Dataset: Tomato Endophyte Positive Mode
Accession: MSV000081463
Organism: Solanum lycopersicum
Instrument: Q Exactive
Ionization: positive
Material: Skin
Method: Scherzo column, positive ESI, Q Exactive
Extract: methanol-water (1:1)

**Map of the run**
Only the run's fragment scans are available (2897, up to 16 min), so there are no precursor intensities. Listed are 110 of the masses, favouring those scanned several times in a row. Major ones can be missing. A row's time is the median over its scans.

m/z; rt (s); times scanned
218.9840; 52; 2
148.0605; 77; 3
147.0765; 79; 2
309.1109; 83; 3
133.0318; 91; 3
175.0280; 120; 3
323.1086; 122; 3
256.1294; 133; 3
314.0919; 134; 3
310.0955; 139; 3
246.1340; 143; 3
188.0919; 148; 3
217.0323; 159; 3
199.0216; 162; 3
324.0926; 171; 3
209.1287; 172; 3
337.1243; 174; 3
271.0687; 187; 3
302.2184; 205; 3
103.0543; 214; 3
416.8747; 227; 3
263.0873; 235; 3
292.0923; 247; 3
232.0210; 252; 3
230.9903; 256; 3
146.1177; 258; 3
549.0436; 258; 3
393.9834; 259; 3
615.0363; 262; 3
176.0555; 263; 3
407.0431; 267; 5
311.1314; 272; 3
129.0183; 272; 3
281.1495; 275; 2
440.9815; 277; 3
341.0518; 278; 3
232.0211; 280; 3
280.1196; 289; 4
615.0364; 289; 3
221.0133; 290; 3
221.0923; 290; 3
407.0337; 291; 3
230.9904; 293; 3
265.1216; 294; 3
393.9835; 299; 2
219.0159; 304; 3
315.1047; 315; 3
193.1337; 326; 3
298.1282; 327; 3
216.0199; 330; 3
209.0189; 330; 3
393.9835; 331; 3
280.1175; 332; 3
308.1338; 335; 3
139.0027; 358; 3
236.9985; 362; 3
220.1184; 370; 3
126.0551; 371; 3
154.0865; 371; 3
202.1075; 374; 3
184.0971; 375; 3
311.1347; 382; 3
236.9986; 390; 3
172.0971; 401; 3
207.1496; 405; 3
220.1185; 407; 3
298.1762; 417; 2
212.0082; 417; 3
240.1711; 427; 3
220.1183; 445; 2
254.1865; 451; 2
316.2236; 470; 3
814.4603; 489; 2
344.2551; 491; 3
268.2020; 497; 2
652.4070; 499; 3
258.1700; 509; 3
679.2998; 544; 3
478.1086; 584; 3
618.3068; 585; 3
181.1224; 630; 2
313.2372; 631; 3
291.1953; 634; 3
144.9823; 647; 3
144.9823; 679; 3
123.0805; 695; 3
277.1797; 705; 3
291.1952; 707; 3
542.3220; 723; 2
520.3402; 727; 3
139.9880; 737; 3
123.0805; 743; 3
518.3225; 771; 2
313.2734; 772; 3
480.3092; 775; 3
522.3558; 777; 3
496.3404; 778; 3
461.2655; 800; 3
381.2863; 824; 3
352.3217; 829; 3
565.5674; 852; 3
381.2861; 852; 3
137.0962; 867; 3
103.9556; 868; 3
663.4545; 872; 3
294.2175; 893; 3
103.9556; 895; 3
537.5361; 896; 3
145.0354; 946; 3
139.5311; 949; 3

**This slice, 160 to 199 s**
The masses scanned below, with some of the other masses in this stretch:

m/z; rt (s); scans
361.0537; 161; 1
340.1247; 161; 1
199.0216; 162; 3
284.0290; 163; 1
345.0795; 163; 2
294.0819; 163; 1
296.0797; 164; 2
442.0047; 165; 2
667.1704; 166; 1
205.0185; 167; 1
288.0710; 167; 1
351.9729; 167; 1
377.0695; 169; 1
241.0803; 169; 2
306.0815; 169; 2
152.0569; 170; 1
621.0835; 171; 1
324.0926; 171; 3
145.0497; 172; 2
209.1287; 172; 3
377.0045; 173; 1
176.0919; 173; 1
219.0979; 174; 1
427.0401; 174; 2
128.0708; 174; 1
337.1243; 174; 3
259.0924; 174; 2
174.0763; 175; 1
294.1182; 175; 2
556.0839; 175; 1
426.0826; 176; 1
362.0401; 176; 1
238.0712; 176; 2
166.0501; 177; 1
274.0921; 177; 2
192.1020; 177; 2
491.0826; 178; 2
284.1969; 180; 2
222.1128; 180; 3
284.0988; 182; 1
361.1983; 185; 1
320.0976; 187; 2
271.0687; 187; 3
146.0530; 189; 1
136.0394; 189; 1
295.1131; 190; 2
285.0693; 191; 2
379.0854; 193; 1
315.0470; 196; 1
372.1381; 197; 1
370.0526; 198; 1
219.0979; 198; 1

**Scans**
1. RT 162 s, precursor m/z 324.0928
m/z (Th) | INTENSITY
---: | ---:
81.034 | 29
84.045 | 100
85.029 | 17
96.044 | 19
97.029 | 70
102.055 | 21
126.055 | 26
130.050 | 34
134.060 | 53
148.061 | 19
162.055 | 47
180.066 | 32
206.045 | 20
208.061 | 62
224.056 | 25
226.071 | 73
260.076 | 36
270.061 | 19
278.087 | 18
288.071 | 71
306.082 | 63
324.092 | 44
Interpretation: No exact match. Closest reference: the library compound, O=CC(NC(CCC(=O)O)C(=O)O)C(O)C(O)C(O)CO ([M+H]+ 310.1133), shifted by +13.9793 (+O -H2). Likely C11H17NO10, observed as [M+H]+. The link is tentative.

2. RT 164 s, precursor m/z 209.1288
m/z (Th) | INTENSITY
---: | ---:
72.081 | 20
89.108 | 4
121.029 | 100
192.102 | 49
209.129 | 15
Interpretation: The ion is C11H17N2O2+. Estimated probability 1.00.

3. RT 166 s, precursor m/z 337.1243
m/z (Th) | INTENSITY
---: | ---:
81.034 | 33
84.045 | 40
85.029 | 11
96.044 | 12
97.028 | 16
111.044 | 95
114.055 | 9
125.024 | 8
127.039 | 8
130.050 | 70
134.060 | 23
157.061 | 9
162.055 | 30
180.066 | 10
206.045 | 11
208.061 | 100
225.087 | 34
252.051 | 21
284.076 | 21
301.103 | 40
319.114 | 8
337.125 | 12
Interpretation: Ion C12H21N2O9+, likely [M+H]+ of C12H20N2O9; structure open. Estimated probability 0.98. Likely class: Carboxylic acids and derivatives.

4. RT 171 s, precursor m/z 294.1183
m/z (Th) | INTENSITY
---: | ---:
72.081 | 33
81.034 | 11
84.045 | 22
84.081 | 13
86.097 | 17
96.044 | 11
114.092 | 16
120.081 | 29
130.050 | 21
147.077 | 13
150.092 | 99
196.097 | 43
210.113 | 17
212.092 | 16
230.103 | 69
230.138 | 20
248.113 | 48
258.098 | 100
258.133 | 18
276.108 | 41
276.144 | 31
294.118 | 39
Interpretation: Ion C11H20NO8+, likely [M+H]+ of C11H19NO8; structure open. Estimated probability 0.93.
Structure candidates for C11H19NO8 [M+H]+, most likely first: CC(C)C(NC(=O)C1OC(O)C(O)C(O)C1O)C(=O)O (in silico), p=0.17; CC(C)C(NC(=O)C(O)C(O)C(O)C(O)C=O)C(=O)O (in silico), p=0.03; other, p=0.80

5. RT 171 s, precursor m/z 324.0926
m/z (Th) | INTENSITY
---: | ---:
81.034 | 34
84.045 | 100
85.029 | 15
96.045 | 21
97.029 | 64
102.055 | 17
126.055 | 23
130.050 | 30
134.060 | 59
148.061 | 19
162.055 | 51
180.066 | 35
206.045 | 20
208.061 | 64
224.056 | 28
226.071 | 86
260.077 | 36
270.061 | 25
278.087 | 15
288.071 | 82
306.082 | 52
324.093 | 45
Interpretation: Ion C11H18NO10+, likely [M+H]+ of C11H17NO10; structure open. Estimated probability 0.98. Likely class: Carboxylic acids and derivatives.
Structure candidates for C11H17NO10 [M+H]+, most likely first: O=C(O)CCC(NC(=O)C1OC(O)C(O)C(O)C1O)C(=O)O (in silico), p=0.12; O=C(O)C(CCNC(=O)C1OC(O)C(O)C(O)C1O)C(=O)O, p=0.06; other, p=0.82

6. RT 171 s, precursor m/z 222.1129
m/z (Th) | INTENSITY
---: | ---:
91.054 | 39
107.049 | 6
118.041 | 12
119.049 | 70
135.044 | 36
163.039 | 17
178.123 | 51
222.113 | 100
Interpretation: The ion is C12H16NO3+. Estimated probability 1.00.

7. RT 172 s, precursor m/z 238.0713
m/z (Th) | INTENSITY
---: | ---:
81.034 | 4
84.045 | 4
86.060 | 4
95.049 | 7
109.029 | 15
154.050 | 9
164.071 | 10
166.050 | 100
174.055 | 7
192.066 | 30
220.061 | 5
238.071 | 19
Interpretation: The ion is C11H12NO5+. Estimated probability 0.99.

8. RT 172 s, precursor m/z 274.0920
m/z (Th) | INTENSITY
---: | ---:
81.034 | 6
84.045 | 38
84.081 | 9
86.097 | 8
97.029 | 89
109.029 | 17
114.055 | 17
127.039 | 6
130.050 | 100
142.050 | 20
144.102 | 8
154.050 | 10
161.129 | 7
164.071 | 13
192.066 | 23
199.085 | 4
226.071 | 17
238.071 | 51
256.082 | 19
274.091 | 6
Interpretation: The ion is C11H16NO7+. Estimated probability 0.99. Likely class: Carboxylic acids and derivatives.
Structure candidates for C11H17NO8 [M+H-H2O]+, most likely first: N-Fructosyl pyroglutamate, O=C(O)C1CCC(=O)N1CC1(O)OC(CO)C(O)C1O, p=0.12; O=C(O)C1CCC(=O)N1CC1(O)OCC(O)C(O)C1O, p=0.07; O=C(CN1C(=O)CCC1C(=O)O)C(O)C(O)C(O)CO, p=0.04; other, p=0.77

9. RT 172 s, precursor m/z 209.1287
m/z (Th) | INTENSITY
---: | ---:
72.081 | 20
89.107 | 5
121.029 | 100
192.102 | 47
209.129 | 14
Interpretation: The ion is C11H17N2O2+. Estimated probability 1.00. Likely class: Benzene and substituted derivatives.

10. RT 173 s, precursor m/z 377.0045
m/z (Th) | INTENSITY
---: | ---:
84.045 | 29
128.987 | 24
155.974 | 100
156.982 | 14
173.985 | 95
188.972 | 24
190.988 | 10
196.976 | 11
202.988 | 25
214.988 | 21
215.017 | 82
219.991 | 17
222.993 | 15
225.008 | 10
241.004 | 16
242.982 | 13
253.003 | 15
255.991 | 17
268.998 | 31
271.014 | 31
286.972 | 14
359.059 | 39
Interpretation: Likely iron adduct ion: FeC8H18N2O9Cl+. Estimated probability 0.78.

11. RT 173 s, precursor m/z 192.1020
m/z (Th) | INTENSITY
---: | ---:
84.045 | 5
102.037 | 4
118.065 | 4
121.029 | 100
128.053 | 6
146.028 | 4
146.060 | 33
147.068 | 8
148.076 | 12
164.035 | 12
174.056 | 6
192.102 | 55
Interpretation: The ion is C11H14NO2+. Estimated probability 0.99.

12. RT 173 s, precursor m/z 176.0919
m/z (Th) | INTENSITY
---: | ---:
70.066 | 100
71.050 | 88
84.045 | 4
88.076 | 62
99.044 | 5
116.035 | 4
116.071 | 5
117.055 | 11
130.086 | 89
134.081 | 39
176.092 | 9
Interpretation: Ion C7H14NO4+, likely [M+H]+ of C7H13NO4; structure open. Estimated probability 0.99.
Structure candidates for C7H13NO4 [M+H]+, most likely first: 5-acetamido-2-hydroxypentanoic acid, CC(=O)NCCCC(O)C(=O)O, p=0.11; 2-acetamido-5-hydroxypentanoic acid, CC(=O)NC(CCCO)C(=O)O (in silico), p=0.07; other, p=0.82

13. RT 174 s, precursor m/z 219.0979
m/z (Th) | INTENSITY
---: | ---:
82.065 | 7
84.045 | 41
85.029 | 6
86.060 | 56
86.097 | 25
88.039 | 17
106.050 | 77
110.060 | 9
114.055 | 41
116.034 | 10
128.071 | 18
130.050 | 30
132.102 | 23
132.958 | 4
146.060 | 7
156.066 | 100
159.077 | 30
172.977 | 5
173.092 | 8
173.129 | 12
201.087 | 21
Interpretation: Ion C8H15N2O5+, likely [M+H]+ of C8H14N2O5; structure open. Estimated probability 0.97. Likely class: Carboxylic acids and derivatives.

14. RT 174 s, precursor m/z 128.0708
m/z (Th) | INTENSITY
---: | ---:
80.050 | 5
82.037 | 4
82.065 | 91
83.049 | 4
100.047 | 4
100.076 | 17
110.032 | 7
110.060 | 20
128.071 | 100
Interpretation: The ion is C6H10NO2+. Estimated probability 1.00.

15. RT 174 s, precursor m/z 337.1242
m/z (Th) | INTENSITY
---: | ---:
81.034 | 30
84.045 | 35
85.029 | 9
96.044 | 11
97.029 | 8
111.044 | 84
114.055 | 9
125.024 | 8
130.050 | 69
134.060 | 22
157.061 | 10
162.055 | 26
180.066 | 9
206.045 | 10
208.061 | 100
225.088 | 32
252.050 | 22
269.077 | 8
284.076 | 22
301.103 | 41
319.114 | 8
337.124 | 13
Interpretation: Ion C12H21N2O9+, likely [M+H]+ of C12H20N2O9; structure open. Estimated probability 0.98. Likely class: Carboxylic acids and derivatives.

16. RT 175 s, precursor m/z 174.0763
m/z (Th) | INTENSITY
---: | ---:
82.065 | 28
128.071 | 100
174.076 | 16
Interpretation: Ion C7H12NO4+, likely [M+H]+ of C7H11NO4; structure open. Estimated probability 0.97. Likely class: Carboxylic acids and derivatives.

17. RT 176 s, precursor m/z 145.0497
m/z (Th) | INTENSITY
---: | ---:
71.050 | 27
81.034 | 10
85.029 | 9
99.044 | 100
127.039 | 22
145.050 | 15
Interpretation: The ion is C6H9O4+. Estimated probability 1.00.

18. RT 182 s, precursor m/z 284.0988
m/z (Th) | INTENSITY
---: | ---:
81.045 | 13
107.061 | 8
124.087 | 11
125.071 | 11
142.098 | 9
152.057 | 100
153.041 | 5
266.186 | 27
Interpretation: Losses from the precursor: C5H8O4 to 152.057. Ion C10H14N5O5+, likely [M+H]+ of C10H13N5O5; structure open. Estimated probability 0.71.
Structure candidates for C10H13N5O5 [M+H]+, most likely first: Guanosine, Nc1nc2c(ncn2C2OC(CO)C(O)C2O)c(=O)[nH]1, p=0.31; other, p=0.69

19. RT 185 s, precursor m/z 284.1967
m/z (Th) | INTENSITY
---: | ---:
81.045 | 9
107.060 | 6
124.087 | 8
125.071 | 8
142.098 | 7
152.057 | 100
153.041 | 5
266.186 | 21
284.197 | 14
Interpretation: Losses from the precursor: H2O to 266.186. Fragments with one fitting formula: 142.098 C6H12N3O+, 125.071 C6H9N2O+, 124.087 C6H10N3+, 107.060 C6H7N2+, 81.045 C4H5N2+.

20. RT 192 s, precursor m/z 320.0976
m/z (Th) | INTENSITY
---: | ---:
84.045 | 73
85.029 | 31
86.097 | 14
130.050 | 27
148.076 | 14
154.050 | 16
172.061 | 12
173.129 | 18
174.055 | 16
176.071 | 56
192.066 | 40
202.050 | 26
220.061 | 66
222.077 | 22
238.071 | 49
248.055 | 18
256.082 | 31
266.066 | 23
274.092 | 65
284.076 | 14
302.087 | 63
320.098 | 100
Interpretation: The ion is C12H18NO9+. Estimated probability 1.00. Likely class: Carboxylic acids and derivatives.

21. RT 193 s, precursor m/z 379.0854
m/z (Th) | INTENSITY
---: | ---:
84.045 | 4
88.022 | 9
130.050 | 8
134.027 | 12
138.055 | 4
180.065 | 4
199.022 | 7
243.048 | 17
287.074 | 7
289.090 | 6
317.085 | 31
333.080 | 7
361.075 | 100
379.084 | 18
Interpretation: Losses from the precursor: H2O to 361.075. Best ion formula, uncertain: C12H20NaO12+. Another ion of the same compound would help confirm this. Estimated probability 0.54.

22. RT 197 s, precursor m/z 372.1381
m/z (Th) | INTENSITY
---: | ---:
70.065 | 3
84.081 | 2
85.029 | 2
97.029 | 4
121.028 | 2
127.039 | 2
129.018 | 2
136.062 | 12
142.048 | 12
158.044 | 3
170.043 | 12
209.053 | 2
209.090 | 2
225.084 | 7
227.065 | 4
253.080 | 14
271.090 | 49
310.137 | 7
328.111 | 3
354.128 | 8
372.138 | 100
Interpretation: Ion C13H23N3NaO8+, likely [M+Na]+ of C13H23N3O8; structure open. Estimated probability 0.99.

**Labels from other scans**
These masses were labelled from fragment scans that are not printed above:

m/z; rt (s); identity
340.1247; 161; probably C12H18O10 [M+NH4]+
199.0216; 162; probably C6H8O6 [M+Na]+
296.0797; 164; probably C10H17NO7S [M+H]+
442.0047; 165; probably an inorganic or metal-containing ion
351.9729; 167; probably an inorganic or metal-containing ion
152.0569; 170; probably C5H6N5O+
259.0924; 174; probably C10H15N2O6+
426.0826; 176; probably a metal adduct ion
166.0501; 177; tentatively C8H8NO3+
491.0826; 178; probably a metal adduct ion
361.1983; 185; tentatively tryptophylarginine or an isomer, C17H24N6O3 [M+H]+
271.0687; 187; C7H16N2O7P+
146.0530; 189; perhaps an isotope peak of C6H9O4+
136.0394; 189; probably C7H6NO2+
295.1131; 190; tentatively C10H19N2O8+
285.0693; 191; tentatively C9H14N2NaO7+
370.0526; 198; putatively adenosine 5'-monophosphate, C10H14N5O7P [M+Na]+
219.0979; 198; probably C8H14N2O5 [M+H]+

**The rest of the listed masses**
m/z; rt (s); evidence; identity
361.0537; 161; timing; probably [M+K]+ of the molecule that gives 340.1247 (C12H18O10)
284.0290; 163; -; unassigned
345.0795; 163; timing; probably [M+Na]+ of the molecule that gives 340.1247 (C12H18O10)
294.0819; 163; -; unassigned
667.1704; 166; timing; probably [2M+Na]+ of the molecule that gives 340.1247 (C12H18O10)
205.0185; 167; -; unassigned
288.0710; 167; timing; probably [M+H-2H2O]+ of the molecule that gives 324.0926 (C11H17NO10)
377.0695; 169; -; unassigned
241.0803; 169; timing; probably [M+Na]+ of the molecule that gives 219.0979 (C8H14N2O5)
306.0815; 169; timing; probably [M+H-H2O]+ of the molecule that gives 324.0926 (C11H17NO10)
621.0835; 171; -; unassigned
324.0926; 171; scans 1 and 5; probably C11H17NO10 [M+H]+
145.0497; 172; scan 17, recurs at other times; C6H9O4+ (perhaps background, or a peak's tail)
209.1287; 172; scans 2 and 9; C11H17N2O2+
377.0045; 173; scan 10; probably an iron adduct ion
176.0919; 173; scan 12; probably C7H13NO4 [M+H]+
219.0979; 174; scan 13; probably C8H14N2O5 [M+H]+
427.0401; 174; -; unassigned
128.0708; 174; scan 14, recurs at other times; C6H10NO2+ (perhaps background, or a peak's tail)
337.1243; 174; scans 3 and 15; probably C12H20N2O9 [M+H]+
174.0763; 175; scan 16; probably C7H11NO4 [M+H]+
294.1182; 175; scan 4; probably C11H19NO8 [M+H]+
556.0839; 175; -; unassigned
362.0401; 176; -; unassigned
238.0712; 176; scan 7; C11H12NO5+
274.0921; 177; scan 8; C11H16NO7+
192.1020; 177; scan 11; C11H14NO2+
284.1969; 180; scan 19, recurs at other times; unassigned (perhaps background, or a peak's tail)
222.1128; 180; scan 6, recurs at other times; C12H16NO3+ (perhaps background, or a peak's tail)
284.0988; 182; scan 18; probably C10H13N5O5 [M+H]+
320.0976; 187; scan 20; C12H18NO9+
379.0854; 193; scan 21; tentatively C12H20NaO12+
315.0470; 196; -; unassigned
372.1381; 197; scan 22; probably C13H23N3O8 [M+Na]+

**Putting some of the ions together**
- At 161 s, 4 masses probably come from one molecule, C12H18O10: 340.1247 [M+NH4]+, 345.0795 [M+Na]+, 361.0537 [M+K]+ and 667.1704 [2M+Na]+.
- At 171 s, 3 masses probably come from one molecule, C11H17NO10: 324.0926 [M+H]+, 306.0815 [M+H-H2O]+ and 288.0710 [M+H-2H2O]+.
- At 174 s, 2 masses probably come from one molecule, C8H14N2O5: 219.0979 [M+H]+ and 241.0803 [M+Na]+.